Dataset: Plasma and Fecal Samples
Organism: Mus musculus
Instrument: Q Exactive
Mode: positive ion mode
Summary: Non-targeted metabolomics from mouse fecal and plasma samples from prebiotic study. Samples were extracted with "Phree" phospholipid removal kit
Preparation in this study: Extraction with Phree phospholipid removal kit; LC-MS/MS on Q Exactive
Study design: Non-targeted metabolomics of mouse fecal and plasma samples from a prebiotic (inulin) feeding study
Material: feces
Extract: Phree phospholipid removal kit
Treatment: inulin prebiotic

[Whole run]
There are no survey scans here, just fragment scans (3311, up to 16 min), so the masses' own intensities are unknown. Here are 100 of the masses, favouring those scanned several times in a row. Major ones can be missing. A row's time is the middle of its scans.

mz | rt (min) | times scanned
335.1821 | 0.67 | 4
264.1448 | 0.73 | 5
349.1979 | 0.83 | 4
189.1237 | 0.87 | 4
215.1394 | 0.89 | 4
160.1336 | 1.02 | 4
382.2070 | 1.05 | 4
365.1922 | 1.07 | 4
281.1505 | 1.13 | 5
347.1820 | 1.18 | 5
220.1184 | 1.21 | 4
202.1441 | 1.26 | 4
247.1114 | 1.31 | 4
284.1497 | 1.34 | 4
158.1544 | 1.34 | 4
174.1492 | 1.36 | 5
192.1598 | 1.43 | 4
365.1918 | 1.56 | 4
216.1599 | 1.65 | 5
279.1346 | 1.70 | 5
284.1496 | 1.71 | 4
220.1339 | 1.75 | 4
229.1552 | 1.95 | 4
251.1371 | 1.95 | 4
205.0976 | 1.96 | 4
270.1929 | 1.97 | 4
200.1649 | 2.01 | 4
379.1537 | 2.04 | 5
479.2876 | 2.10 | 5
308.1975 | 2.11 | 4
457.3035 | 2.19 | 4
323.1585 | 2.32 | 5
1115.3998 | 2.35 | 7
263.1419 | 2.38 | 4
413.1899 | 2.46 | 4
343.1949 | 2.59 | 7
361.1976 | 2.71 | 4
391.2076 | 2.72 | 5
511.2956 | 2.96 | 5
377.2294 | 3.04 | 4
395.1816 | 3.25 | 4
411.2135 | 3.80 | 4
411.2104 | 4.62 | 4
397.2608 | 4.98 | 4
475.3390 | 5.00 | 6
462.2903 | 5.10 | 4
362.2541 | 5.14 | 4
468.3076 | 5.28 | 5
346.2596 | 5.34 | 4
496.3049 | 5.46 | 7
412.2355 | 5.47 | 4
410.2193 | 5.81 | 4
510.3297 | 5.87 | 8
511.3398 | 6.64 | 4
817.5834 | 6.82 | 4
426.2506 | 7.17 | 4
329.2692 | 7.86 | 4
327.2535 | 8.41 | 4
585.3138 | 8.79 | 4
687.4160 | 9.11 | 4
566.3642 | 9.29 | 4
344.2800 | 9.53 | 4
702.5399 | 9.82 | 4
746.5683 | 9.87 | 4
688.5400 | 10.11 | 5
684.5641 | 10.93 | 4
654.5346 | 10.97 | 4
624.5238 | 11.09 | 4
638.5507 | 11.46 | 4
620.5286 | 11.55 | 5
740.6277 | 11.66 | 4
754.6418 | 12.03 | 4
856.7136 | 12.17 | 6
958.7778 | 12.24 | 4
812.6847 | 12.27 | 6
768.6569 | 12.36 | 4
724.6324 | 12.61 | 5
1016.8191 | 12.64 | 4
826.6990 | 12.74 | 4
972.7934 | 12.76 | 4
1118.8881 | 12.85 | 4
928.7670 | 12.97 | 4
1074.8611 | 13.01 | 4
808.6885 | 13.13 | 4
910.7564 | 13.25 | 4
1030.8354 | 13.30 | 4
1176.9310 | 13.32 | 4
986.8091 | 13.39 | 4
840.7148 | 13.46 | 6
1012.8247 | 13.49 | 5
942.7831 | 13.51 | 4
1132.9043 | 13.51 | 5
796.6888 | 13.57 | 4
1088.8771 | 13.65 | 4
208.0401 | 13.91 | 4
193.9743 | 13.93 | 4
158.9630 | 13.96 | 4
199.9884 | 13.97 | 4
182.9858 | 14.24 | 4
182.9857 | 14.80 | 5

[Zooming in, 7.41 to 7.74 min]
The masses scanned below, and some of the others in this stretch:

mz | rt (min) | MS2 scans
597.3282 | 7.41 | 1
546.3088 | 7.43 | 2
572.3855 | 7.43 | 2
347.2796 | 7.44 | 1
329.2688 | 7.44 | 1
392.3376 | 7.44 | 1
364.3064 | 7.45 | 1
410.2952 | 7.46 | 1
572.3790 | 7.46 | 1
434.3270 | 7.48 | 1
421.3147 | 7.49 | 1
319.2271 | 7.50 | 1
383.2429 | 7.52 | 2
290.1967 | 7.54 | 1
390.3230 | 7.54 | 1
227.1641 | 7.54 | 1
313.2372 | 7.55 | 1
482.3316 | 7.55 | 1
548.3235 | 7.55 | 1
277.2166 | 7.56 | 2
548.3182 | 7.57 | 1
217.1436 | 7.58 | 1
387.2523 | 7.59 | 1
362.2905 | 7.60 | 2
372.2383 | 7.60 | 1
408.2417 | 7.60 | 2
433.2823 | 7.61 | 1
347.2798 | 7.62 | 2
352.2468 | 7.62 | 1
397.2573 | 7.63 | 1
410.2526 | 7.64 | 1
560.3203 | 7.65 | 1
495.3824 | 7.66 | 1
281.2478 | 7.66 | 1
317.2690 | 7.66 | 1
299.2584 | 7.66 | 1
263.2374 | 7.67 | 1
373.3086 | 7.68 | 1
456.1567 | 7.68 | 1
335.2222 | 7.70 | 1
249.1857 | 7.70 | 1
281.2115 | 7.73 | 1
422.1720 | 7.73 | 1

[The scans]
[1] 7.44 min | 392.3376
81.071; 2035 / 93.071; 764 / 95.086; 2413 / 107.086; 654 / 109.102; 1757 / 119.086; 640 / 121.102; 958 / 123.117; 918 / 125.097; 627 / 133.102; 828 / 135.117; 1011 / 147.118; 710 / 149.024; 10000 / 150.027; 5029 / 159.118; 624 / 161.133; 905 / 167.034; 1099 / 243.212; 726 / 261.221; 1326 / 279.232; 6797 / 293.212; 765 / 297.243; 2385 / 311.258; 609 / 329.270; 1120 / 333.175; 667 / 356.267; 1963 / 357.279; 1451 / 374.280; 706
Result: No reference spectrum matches. No confident formula. Fragments with one fitting formula: 161.133 C12H17+, 159.118 C12H15+, 147.118 C11H15+, 135.117 C10H15+, 133.102 C10H13+, 125.097 C8H13O+, 123.117 C9H15+, 121.102 C9H13+, 119.086 C9H11+, 109.102 C8H13+, 107.086 C8H11+, 95.086 C7H11+, 93.071 C7H9+, 81.071 C6H9+.

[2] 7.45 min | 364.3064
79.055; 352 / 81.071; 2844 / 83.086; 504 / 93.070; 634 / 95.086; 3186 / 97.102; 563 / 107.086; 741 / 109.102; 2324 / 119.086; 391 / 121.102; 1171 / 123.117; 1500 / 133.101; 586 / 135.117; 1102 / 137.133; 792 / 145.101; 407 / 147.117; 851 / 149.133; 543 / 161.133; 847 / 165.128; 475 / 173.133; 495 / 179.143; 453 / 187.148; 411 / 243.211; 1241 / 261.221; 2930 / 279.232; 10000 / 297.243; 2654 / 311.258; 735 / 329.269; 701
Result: Ion C19H42NO5+, likely [M+NH4]+ of C19H38O5; structure open. Estimated probability 0.98. Class: Fatty Acyls.
Fragment ions: 81.071 C6H9+; 83.086 C6H11+; 93.070 C7H9+; 95.086 C7H11+; 97.102 C7H13+; 107.086 C8H11+; 109.102 C8H13+; 121.102 C9H13+; 123.117 C9H15+; 133.101 C10H13+; 135.117 C10H15+; 137.133 C10H17+; 145.101 C11H13+; 147.117 C11H15+; 149.133 C11H17+; 161.133 C12H17+; 165.128 C11H17O+; 173.133 C13H17+; 179.143 C12H19O+; 187.148 C14H19+; 261.221 C18H29O+; 279.232 C18H31O2+; 297.243 C18H33O3+; 311.258 C19H35O3+ (loss of 2 H2O + NH3); 329.269 C19H37O4+ (loss of H2O + NH3)

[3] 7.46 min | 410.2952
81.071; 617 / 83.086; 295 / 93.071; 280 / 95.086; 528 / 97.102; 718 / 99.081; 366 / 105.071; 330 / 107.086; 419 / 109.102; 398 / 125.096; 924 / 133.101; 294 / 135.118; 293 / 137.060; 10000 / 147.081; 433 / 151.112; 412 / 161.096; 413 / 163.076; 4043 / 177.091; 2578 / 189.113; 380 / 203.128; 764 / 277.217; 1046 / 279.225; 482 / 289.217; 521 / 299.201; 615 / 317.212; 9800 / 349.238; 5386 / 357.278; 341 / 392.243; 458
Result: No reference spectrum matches. No confident formula. Fragments with one fitting formula: 125.096 C8H13O+, 97.102 C7H13+, 95.086 C7H11+, 81.071 C6H9+.

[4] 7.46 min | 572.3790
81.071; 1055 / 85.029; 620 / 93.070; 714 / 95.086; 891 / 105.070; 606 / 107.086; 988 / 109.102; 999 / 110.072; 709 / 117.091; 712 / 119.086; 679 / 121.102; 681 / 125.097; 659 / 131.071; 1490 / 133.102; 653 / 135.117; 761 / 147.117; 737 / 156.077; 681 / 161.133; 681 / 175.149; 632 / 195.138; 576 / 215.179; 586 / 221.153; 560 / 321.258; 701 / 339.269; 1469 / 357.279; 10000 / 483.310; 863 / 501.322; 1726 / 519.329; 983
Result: Ion formula probably C30H54NO9+. Some main peaks are unassigned, so the spectrum may be mixed.

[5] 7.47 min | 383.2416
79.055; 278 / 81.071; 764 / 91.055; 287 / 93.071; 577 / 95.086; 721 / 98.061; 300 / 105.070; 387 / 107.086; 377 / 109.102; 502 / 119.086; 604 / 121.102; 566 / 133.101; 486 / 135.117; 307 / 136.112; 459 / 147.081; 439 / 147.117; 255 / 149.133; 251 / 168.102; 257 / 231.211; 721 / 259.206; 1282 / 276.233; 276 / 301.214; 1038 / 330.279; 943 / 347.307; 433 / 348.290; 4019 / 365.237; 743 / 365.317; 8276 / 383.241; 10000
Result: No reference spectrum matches. No confident formula. Fragments with one fitting formula: 136.112 C9H14N+, 133.101 C10H13+, 121.102 C9H13+, 119.086 C9H11+, 109.102 C8H13+, 95.086 C7H11+, 93.071 C7H9+, 81.071 C6H9+.

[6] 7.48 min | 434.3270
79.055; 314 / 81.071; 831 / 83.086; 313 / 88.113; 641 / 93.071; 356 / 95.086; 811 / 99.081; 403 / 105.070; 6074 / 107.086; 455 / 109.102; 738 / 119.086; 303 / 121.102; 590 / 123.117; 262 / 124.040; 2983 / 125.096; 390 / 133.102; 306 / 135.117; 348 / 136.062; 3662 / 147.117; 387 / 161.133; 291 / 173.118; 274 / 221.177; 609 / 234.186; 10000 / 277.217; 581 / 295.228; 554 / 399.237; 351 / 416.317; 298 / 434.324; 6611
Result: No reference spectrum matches. No confident formula. Fragments with one fitting formula: 136.062 C5H6N5+, 124.040 C6H6NO2+, 121.102 C9H13+, 109.102 C8H13+, 105.070 C8H9+, 95.086 C7H11+, 88.113 C5H14N+, 81.071 C6H9+. Often a marker: 136.062 (protonated adenine); isomers are possible.

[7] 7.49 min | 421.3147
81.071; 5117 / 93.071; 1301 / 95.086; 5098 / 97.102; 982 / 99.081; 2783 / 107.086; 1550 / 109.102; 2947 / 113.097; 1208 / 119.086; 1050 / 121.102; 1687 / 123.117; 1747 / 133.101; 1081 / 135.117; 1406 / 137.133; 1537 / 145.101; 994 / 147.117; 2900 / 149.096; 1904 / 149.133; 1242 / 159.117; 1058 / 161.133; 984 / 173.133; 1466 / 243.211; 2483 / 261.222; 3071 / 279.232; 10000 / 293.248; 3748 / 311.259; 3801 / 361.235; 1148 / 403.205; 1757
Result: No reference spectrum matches. No confident formula. Fragments with one fitting formula: 173.133 C13H17+, 161.133 C12H17+, 159.117 C12H15+, 149.133 C11H17+, 147.117 C11H15+, 145.101 C11H13+, 137.133 C10H17+, 135.117 C10H15+, 133.101 C10H13+, 123.117 C9H15+, 121.102 C9H13+, 119.086 C9H11+, 113.097 C7H13O+, 109.102 C8H13+, 107.086 C8H11+, 99.081 C6H11O+, 97.102 C7H13+, 95.086 C7H11+, 93.071 C7H9+, 81.071 C6H9+.

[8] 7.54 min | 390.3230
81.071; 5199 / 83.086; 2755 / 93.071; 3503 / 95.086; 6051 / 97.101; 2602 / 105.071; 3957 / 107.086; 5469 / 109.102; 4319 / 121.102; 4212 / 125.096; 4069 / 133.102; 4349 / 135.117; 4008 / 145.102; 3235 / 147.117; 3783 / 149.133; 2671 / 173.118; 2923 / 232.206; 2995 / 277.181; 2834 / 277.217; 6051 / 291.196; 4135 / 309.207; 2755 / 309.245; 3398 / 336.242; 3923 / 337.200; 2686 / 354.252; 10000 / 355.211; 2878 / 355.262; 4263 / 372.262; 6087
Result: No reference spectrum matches. No confident formula. Fragments with one fitting formula: 173.118 C9H17O3+, 149.133 C11H17+, 147.117 C11H15+, 145.102 C11H13+, 135.117 C10H15+, 133.102 C10H13+, 121.102 C9H13+, 109.102 C8H13+, 107.086 C8H11+, 105.071 C8H9+, 97.101 C7H13+, 95.086 C7H11+, 93.071 C7H9+, 83.086 C6H11+, 81.071 C6H9+.

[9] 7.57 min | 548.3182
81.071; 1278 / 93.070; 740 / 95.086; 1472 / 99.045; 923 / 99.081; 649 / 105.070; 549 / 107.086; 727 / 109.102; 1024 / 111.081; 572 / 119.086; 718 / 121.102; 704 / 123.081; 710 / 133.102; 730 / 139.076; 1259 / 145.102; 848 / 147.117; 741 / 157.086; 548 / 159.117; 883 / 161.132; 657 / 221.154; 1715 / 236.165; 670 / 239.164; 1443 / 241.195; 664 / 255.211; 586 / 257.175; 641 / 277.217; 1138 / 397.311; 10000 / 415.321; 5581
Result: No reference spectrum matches. Ranked ion formulas (unconfirmed): C28H47NNaO8+, score 0.09. Fragments with one fitting formula: 161.132 C12H17+, 159.117 C12H15+, 147.117 C11H15+, 145.102 C11H13+, 133.102 C10H13+, 123.081 C8H11O+, 121.102 C9H13+, 119.086 C9H11+, 111.081 C7H11O+, 109.102 C8H13+, 107.086 C8H11+, 105.070 C8H9+, 99.081 C6H11O+, 99.045 C5H7O2+, 95.086 C7H11+, 93.070 C7H9+, 81.071 C6H9+.

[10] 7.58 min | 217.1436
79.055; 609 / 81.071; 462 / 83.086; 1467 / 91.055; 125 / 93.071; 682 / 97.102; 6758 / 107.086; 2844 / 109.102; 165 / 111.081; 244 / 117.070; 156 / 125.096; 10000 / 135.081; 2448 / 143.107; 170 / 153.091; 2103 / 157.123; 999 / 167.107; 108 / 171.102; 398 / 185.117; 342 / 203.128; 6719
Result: [M+H]+ of C11H20O4, probably Dimethyl azelate, COC(=O)CCCCCCCC(=O)OC. Estimated probability 0.71. Class: Fatty Acyls.
Fragment ions: 79.055 C6H7+; 81.071 C6H9+; 83.086 C6H11+; 93.071 C7H9+; 97.102 C7H13+; 107.086 C8H11+; 125.096 C8H13O+ (loss of C3H8O3); 135.081 C9H11O+; 153.091 C9H13O2+; 157.123 C9H17O2+ (piece *CCCCCCCC(=O)OC); 203.128 C10H19O4+ (loss of CH2)
Chance of each structure for C11H20O4 [M+H]+: Dimethyl azelate, COC(=O)CCCCCCCC(=O)OC: 0.71; 10-Methoxy-10-oxodecanoic acid, COC(=O)CCCCCCCCC(=O)O: 0.04; not listed: 0.25

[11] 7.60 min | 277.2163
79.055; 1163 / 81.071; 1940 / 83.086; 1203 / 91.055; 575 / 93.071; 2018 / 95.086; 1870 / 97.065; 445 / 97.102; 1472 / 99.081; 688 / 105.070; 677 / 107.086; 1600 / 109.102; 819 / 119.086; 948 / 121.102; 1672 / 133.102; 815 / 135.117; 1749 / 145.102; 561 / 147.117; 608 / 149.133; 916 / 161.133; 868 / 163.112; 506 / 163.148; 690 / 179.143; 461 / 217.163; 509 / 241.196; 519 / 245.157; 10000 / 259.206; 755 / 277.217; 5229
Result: The ion is C18H29O2+. Estimated probability 1.00.
Fragment ions: 79.055 C6H7+; 81.071 C6H9+; 83.086 C6H11+; 91.055 C7H7+; 93.071 C7H9+; 95.086 C7H11+; 97.065 C6H9O+; 97.102 C7H13+; 99.081 C6H11O+; 105.070 C8H9+; 107.086 C8H11+; 109.102 C8H13+; 119.086 C9H11+; 121.102 C9H13+; 133.102 C10H13+; 135.117 C10H15+; 145.102 C11H13+; 147.117 C11H15+; 149.133 C11H17+; 161.133 C12H17+; 163.112 C11H15O+; 163.148 C12H19+; 179.143 C12H19O+ (loss of C6H10O); 241.196 C18H25+ (loss of 2 H2O); 259.206 C18H27O+ (loss of H2O); 277.217 C18H29O2+ precursor

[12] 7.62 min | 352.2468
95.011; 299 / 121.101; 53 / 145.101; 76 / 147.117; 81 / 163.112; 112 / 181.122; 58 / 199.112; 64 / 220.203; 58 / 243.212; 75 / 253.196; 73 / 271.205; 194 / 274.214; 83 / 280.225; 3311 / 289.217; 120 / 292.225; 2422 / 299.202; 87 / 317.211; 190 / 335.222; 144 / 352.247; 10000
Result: Ion C18H35NNaO4+, likely [M+Na]+ of C18H35NO4; structure open. Estimated probability 0.98.
Fragment ions: 95.011 C3H4NaO2+; 280.225 C15H31NNaO2+ (loss of C3H4O2); 292.225 C16H31NNaO2+ (loss of C2H4O2); 335.222 C18H32NaO4+ (loss of NH3); 352.247 C18H35NNaO4+ precursor
Chance of each structure for C18H35NO4 [M+Na]+: 3-[2-carboxyethyl(dodecyl)amino]propanoic acid, CCCCCCCCCCCCN(CCC(=O)O)CCC(=O)O: 0.21; O=C(O)CCCCCCCCCCCCCCNCCC(=O)O (in silico): 0.05; not listed: 0.74

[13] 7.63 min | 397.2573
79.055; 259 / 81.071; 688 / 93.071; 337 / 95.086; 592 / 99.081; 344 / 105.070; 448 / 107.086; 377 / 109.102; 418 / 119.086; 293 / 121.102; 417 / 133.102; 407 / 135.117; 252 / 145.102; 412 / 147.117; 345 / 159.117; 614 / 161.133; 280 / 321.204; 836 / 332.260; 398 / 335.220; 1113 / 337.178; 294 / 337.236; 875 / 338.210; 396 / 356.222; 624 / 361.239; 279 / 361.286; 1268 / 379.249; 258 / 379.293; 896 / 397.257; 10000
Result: The ion is C20H38NaO6+. Another ion of the same compound would help confirm this. Estimated probability 0.90.
Fragment ions: 79.055 C6H7+; 81.071 C6H9+; 93.071 C7H9+; 95.086 C7H11+; 99.081 C6H11O+; 105.070 C8H9+; 107.086 C8H11+; 109.102 C8H13+; 119.086 C9H11+; 121.102 C9H13+; 133.102 C10H13+; 135.117 C10H15+; 145.102 C11H13+; 147.117 C11H15+; 159.117 C12H15+; 161.133 C12H17+; 321.204 C17H30NaO4+ (loss of C3H8O2); 335.220 C18H32NaO4+ (loss of C2H6O2); 337.236 C18H34NaO4+ (loss of C2H4O2); 397.257 C20H38NaO6+ precursor

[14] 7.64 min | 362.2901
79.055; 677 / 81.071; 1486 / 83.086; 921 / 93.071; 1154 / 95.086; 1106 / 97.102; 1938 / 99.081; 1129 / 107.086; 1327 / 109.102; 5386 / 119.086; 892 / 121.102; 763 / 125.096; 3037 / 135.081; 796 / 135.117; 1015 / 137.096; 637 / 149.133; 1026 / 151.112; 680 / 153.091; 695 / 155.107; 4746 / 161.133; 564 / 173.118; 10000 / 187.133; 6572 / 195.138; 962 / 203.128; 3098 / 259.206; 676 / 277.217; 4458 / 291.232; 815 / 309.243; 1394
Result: Ion C19H40NO5+, likely [M+NH4]+ of C19H36O5; structure open. Estimated probability 0.96. Class: Fatty Acyls.
Fragment ions: 79.055 C6H7+; 81.071 C6H9+; 83.086 C6H11+; 93.071 C7H9+; 95.086 C7H11+; 97.102 C7H13+; 99.081 C6H11O+; 107.086 C8H11+; 109.102 C8H13+; 119.086 C9H11+; 121.102 C9H13+; 125.096 C8H13O+; 135.081 C9H11O+; 135.117 C10H15+; 137.096 C9H13O+; 149.133 C11H17+; 151.112 C10H15O+; 153.091 C9H13O2+; 155.107 C9H15O2+; 161.133 C12H17+; 173.118 C9H17O3+; 187.133 C10H19O3+; 195.138 C12H19O2+; 203.128 C10H19O4+; 259.206 C18H27O+; 277.217 C18H29O2+; 291.232 C19H31O2+; 309.243 C19H33O3+ (loss of 2 H2O + NH3)

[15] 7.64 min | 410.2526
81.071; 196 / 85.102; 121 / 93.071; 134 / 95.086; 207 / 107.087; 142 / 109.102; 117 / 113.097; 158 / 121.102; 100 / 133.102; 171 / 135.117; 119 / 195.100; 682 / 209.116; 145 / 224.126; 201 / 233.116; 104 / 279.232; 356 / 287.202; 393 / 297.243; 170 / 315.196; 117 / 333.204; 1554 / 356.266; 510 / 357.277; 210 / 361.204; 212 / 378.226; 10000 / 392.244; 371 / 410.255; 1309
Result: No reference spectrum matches. Ranked ion formulas (unconfirmed): C20H37NNaO6+, score 0.19. Losses from the precursor: CH4O to 378.226.

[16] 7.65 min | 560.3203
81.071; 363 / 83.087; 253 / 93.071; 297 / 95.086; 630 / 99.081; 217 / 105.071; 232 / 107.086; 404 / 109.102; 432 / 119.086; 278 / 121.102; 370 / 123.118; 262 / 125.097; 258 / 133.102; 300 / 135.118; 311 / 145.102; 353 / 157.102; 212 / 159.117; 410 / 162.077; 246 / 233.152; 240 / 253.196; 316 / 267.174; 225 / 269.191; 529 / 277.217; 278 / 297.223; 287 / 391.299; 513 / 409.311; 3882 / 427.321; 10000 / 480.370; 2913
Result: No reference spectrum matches. Ranked ion formulas (unconfirmed): C24H51NO11P+, score 0.23; C29H47NNaO8+, score 0.14; C31H46NO8+, score 0.09. Fragments with one fitting formula: 95.086 C7H11+.

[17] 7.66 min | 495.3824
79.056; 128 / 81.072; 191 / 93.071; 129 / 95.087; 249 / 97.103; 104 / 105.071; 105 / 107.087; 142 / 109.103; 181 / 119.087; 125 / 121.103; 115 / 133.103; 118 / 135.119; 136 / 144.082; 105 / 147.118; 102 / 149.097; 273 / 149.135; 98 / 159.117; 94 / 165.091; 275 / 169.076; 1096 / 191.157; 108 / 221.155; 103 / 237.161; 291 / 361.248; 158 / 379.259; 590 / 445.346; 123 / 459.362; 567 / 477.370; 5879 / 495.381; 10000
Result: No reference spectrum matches. Ranked ion formulas (unconfirmed): C28H51N2O5+, score 0.37.

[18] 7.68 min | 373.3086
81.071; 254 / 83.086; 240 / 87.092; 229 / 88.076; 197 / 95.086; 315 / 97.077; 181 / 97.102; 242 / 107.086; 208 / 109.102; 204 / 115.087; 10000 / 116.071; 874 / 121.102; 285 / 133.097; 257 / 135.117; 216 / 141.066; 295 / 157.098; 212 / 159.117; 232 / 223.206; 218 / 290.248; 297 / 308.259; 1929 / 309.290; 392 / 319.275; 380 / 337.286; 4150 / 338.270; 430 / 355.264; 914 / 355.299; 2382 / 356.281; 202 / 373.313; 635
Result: Ion C20H41N2O4+, likely [M+H]+ of C20H40N2O4; structure open. Estimated probability 0.96. Class: Carboxylic acids and derivatives.
Fragment ions: 115.087 C5H11N2O+; 116.071 C5H10NO2+; 308.259 C19H34NO2+; 337.286 C20H37N2O2+ (loss of 2 H2O); 338.270 C20H36NO3+ (loss of H2O + NH3)

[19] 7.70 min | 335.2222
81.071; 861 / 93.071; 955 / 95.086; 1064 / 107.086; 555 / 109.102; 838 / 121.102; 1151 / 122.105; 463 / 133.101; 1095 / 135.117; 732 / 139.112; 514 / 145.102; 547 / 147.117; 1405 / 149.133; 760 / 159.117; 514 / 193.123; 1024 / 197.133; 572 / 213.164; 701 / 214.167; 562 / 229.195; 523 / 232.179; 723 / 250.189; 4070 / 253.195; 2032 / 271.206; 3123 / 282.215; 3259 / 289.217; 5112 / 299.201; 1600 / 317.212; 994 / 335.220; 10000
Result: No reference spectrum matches. No confident formula. Losses from the precursor: H2O to 317.212, 2 H2O to 299.201, CH2O2 to 289.217, CH2O2 + H2O to 271.206. Fragments with one fitting formula: 159.117 C12H15+, 149.133 C11H17+, 147.117 C11H15+, 145.102 C11H13+, 135.117 C10H15+, 133.101 C10H13+, 121.102 C9H13+, 109.102 C8H13+, 107.086 C8H11+, 95.086 C7H11+, 93.071 C7H9+, 81.071 C6H9+.

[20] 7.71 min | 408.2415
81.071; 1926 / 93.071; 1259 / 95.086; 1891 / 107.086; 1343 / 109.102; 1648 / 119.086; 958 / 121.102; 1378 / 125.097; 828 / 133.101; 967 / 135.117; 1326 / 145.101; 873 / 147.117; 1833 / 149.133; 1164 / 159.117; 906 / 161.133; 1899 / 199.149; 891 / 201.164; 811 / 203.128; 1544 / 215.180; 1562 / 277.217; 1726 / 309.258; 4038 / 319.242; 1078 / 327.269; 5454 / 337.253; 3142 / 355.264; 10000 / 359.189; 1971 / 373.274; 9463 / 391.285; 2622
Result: Ion formula probably C19H38NO6S+. A better scan would help confirm this. Some main peaks are unassigned, so the spectrum may be mixed.

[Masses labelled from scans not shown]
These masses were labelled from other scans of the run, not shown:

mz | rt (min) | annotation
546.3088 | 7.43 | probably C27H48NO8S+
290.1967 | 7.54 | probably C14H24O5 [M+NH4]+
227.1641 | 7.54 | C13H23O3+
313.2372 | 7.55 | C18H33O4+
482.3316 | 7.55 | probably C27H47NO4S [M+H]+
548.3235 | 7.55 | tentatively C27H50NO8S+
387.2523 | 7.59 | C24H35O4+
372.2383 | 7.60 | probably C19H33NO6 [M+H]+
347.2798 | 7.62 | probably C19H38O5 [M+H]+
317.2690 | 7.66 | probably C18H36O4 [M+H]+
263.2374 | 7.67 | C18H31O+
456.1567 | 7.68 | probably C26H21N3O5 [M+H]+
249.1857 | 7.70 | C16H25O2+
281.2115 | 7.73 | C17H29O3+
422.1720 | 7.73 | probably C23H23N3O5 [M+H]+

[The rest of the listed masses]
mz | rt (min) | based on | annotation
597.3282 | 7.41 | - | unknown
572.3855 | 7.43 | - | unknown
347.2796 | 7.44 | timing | probably [M+H]+ of the molecule that gives 364.3064 (C19H38O5)
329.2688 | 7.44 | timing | probably [M+H-H2O]+ of the molecule that gives 364.3064 (C19H38O5)
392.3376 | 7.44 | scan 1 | unknown
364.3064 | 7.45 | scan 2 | probably C19H38O5 [M+NH4]+
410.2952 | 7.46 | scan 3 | unknown
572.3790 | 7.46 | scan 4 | tentatively C30H54NO9+ (the spectrum may be mixed)
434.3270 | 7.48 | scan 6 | unknown
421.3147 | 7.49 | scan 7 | unknown
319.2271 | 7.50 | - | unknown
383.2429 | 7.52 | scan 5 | unknown
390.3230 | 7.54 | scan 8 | unknown
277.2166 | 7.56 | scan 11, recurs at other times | C18H29O2+ (perhaps background, or a peak's tail)
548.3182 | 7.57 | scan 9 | unknown
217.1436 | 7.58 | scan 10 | likely Dimethyl azelate, C11H20O4 [M+H]+
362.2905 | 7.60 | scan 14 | probably C19H36O5 [M+NH4]+
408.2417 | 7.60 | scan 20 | tentatively C19H38NO6S+ (the spectrum may be mixed)
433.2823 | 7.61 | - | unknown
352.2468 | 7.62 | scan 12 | probably C18H35NO4 [M+Na]+
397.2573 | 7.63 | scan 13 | probably C20H38NaO6+
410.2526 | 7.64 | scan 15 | unknown
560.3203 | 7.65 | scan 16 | unknown
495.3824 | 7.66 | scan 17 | unknown
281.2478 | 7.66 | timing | probably [M+H-2H2O]+ of the molecule that gives 317.2690 (C18H36O4)
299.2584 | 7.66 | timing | probably [M+H-H2O]+ of the molecule that gives 317.2690 (C18H36O4)
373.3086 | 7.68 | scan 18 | probably C20H40N2O4 [M+H]+
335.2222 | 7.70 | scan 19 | unknown

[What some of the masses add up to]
- At 7.45 min, 3 masses probably come from one molecule, C19H38O5: 364.3064 [M+NH4]+, 347.2796 [M+H]+ and 329.2688 [M+H-H2O]+.
- At 7.66 min, 3 masses probably come from one molecule, C18H36O4: 317.2690 [M+H]+, 299.2584 [M+H-H2O]+ and 281.2478 [M+H-2H2O]+.